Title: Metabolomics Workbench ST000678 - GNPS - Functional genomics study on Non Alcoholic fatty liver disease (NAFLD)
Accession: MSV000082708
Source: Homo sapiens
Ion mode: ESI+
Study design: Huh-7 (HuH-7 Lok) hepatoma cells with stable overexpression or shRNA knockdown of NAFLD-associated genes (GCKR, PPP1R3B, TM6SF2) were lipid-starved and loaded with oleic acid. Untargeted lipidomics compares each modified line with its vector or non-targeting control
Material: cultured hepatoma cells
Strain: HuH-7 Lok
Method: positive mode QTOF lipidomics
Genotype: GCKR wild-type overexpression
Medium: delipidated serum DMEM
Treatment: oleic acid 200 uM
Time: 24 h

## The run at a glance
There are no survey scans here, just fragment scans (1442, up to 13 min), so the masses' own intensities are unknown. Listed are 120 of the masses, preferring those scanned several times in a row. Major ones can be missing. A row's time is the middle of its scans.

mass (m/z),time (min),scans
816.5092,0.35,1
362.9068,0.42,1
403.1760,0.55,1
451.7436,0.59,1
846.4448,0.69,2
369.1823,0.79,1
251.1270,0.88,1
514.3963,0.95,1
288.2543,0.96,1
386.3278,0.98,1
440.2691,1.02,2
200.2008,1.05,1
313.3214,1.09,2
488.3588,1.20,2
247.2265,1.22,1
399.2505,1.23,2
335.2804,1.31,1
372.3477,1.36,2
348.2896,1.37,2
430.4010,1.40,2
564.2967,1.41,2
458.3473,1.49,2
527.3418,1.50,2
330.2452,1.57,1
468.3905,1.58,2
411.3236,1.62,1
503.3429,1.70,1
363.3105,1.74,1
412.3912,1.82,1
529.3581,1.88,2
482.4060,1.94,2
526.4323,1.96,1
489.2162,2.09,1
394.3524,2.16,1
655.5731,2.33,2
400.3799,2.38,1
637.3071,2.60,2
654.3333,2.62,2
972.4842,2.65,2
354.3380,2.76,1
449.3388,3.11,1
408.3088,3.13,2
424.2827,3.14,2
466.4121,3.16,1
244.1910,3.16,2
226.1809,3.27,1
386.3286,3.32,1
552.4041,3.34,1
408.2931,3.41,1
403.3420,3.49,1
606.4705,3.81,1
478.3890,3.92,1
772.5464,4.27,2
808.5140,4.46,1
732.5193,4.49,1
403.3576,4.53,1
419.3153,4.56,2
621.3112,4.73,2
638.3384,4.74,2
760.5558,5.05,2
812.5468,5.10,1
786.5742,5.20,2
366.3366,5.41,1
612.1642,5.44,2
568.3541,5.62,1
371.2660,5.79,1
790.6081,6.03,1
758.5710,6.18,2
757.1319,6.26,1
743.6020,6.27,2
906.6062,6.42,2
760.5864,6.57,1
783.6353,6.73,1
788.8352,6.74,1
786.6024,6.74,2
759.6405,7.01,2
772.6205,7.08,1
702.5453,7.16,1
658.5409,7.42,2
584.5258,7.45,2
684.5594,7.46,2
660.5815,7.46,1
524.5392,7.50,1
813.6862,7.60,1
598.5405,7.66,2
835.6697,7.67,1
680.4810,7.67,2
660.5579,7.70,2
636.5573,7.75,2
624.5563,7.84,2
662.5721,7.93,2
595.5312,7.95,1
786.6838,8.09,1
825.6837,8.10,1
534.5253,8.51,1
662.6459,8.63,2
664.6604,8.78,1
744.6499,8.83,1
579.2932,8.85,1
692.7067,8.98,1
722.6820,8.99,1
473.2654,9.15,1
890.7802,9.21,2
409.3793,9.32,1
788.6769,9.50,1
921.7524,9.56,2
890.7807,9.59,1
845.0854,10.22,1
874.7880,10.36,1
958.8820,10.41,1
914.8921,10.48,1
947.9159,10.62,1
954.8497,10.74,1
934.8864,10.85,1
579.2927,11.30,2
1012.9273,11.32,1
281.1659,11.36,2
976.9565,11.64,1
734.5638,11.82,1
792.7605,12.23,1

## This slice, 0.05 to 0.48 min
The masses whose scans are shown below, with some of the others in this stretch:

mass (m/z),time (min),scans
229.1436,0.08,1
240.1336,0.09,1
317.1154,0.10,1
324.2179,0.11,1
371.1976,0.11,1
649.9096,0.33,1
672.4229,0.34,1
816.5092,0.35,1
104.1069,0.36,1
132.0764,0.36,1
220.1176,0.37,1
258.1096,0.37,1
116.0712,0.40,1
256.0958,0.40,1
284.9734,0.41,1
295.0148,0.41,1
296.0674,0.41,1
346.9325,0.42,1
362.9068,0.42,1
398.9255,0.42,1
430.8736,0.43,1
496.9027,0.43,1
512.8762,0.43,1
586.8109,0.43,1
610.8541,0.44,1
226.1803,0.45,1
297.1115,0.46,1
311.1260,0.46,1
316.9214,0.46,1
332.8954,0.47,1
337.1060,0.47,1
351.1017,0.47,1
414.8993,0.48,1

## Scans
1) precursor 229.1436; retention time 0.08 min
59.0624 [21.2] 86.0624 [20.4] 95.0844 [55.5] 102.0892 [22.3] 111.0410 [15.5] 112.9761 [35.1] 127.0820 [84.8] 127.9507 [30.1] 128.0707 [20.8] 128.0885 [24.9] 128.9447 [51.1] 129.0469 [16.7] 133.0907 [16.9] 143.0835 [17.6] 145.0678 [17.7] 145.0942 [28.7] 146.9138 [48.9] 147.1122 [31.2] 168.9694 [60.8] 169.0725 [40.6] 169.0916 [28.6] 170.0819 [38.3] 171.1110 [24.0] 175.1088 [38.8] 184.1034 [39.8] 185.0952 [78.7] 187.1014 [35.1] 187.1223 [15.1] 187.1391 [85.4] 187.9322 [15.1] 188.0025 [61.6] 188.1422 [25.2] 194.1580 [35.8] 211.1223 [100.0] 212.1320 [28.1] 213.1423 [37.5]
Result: Best ion formula, uncertain: C12H21O4+. This spectrum alone may not be enough to confirm it.

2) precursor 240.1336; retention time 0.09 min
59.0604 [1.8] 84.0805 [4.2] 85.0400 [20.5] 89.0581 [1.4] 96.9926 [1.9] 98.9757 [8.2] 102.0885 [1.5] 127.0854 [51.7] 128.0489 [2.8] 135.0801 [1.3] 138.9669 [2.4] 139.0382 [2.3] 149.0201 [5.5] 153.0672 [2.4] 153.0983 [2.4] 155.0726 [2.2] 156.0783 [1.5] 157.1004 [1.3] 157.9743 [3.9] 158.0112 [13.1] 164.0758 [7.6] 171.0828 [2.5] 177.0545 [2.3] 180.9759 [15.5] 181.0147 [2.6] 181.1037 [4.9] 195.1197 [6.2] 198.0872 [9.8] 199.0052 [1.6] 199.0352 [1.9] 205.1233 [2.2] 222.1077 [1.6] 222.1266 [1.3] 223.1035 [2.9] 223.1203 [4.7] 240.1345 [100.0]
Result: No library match. No formula scored well. Precursor loses C3H6 to 198.0872. Low-mass fragments fit 85.0400 C3H5N2O+, 84.0805 C5H10N+.

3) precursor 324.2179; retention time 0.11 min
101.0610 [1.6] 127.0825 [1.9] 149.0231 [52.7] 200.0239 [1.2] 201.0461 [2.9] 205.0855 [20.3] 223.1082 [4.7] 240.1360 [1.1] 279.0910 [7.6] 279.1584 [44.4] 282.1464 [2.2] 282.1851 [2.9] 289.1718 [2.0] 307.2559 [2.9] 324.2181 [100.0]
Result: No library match. Formula candidates: C18H30NO4+ 0.30. Precursor loses C2H7N to 279.1584.

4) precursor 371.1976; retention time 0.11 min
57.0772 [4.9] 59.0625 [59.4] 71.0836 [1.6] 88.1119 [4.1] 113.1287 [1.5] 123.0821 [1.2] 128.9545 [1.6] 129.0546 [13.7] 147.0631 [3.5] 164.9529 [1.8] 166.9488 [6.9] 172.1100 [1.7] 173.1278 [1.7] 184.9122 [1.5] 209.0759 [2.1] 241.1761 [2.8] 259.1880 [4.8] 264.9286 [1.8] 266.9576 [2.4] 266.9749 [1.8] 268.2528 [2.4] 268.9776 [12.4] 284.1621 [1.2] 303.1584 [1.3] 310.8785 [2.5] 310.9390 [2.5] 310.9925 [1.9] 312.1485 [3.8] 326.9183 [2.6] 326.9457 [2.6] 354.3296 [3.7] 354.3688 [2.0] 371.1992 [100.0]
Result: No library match. No formula scored well. Low-mass fragments fit 129.0546 C6H9O3+, 88.1119 C5H14N+.

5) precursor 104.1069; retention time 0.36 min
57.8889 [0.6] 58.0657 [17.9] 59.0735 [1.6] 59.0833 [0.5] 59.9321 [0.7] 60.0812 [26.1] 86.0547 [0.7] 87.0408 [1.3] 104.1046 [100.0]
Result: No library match. Formula candidates: C5H14NO+ 0.68. Under C5H14NO+: peaks explained: 60.0812 C3H10N+, 58.0657 C3H8N+. Precursor loses C2H6O to 58.0657.

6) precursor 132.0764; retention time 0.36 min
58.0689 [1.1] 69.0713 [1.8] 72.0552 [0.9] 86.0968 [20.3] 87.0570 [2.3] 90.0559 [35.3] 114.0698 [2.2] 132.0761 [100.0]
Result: Best ion formula, uncertain: C4H10N3O2+. A better scan would help confirm this.

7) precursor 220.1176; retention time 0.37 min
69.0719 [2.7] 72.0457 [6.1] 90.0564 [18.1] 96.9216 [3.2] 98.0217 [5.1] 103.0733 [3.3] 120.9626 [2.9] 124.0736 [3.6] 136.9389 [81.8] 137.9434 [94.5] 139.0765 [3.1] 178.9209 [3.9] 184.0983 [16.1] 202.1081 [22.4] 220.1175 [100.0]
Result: Ion formula C9H18NO5+; adduct and structure open.

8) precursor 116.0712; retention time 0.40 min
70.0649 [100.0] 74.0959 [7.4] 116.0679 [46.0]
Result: Likely Proline, O=C(O)C1CCCN1 (C5H9NO2, [M+H]+). Confidence 0.79.
Peak formulas, by exact mass:
  70.0649 C4H8N+ pyrrolinium (proline/pyrrolidine immonium)
Chance of each structure for C5H9NO2 [M+H]+:
  Proline, O=C(O)C1CCCN1, p=79%
  2-(prop-1-enylamino)acetic acid, CC=CNCC(=O)O, p=3%
  something else, p=18%

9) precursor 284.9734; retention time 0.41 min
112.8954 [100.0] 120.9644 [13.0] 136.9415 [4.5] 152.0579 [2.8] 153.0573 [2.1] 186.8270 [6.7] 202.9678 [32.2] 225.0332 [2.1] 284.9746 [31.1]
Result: Reads as inorganic or metal-containing ion. Confidence 0.80.

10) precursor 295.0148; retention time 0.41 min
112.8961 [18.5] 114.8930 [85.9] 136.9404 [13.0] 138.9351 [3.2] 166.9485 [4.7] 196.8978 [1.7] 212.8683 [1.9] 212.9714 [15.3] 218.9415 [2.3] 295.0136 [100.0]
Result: Reads as inorganic or metal-containing ion. Confidence 0.80.

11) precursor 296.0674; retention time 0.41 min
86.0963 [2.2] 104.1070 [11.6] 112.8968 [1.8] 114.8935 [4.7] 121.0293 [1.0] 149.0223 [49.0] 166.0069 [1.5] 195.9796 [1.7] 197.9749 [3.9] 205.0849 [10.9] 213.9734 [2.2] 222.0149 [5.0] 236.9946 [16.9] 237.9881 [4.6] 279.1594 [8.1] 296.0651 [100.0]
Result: Best ion formula, uncertain: C8H20KNO6P+.

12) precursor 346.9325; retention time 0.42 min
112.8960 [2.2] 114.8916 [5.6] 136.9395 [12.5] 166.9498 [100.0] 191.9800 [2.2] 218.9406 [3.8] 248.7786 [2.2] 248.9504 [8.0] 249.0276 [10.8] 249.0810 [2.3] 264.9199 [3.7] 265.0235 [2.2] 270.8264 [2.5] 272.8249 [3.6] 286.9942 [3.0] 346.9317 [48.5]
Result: Reads as inorganic or metal-containing ion. Confidence 0.80.

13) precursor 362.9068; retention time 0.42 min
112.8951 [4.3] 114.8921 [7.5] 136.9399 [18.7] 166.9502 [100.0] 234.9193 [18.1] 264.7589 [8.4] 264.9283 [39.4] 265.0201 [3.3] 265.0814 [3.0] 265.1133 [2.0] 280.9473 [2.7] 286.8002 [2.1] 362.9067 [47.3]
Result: Reads as inorganic or metal-containing ion. Confidence 0.80.

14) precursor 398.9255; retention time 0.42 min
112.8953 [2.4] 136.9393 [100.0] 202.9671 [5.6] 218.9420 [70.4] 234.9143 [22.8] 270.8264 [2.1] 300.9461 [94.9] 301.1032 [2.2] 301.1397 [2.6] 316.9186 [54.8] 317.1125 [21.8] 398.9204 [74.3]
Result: Reads as inorganic or metal-containing ion. Confidence 0.80.

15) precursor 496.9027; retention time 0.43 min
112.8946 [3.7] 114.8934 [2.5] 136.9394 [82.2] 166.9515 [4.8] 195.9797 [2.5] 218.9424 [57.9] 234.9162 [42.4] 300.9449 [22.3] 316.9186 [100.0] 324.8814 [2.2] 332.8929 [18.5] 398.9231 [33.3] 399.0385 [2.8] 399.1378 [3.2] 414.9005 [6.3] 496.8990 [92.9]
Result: Reads as inorganic or metal-containing ion. Confidence 0.80.

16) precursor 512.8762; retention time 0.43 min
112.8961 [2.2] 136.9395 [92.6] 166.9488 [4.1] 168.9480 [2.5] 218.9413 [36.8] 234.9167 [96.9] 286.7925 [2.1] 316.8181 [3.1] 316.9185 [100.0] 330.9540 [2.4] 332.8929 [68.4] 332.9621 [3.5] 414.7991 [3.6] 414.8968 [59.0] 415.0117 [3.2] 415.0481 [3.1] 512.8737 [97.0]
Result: Reads as inorganic or metal-containing ion. Confidence 0.80.

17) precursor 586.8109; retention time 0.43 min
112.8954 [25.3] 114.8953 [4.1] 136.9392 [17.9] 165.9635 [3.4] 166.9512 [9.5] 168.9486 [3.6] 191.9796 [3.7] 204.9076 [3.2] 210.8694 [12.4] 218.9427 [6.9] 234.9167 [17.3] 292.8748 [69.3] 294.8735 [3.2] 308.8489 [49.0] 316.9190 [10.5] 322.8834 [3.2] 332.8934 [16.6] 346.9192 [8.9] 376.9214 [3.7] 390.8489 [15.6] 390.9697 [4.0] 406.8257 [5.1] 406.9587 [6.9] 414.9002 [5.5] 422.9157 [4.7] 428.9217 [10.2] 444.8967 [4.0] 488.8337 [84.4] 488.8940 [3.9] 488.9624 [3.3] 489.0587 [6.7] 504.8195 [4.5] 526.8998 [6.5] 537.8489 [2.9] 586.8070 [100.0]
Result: Reads as inorganic or metal-containing ion. Confidence 0.80.

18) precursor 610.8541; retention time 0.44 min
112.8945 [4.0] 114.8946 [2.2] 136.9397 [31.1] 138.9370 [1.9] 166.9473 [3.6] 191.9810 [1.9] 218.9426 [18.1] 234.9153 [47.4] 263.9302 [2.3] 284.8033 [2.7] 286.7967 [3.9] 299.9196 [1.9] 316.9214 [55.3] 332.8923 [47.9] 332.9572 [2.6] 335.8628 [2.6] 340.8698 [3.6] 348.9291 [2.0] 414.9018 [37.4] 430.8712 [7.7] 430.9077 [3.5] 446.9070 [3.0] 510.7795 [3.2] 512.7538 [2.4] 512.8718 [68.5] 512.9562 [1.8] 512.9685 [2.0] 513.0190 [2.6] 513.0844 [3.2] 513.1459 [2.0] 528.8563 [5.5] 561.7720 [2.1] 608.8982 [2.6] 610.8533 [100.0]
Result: Reads as inorganic or metal-containing ion. Confidence 0.80.

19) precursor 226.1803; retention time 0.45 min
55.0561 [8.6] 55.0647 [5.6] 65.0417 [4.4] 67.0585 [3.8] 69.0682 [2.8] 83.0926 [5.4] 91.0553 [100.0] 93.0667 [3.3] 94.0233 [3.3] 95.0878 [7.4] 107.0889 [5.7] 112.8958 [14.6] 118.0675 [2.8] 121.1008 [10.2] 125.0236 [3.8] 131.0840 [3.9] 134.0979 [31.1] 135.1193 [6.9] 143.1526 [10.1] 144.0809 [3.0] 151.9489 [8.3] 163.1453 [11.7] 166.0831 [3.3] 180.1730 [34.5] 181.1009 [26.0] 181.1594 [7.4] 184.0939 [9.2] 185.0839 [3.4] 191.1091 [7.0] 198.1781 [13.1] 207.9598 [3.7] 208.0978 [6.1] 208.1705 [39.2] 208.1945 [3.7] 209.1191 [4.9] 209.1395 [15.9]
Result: Best ion formula, uncertain: C13H24NO2+.

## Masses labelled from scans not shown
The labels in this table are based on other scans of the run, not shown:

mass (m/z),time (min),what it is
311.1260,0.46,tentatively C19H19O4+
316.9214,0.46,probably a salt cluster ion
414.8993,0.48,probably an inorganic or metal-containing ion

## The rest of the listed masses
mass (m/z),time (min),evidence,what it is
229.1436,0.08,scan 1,tentatively C12H21O4+
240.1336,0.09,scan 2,unlabelled
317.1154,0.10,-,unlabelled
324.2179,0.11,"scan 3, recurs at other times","unlabelled (perhaps background, or a peak's tail)"
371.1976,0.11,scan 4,unlabelled
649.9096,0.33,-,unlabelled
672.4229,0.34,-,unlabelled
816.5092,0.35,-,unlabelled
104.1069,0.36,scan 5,unlabelled
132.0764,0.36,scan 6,tentatively C4H10N3O2+
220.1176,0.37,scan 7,probably C9H18NO5+
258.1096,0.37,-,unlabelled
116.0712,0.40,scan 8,"likely Proline, C5H9NO2 [M+H]+"
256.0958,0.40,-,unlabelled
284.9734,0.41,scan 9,probably an inorganic or metal-containing ion
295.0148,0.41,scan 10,probably an inorganic or metal-containing ion
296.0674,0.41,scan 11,tentatively C8H20KNO6P+
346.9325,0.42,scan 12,probably an inorganic or metal-containing ion
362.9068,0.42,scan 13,probably an inorganic or metal-containing ion
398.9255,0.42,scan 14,probably an inorganic or metal-containing ion
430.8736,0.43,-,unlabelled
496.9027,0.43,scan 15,probably an inorganic or metal-containing ion
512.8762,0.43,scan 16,probably an inorganic or metal-containing ion
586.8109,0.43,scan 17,probably an inorganic or metal-containing ion
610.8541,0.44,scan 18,probably an inorganic or metal-containing ion
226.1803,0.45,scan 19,tentatively C13H24NO2+
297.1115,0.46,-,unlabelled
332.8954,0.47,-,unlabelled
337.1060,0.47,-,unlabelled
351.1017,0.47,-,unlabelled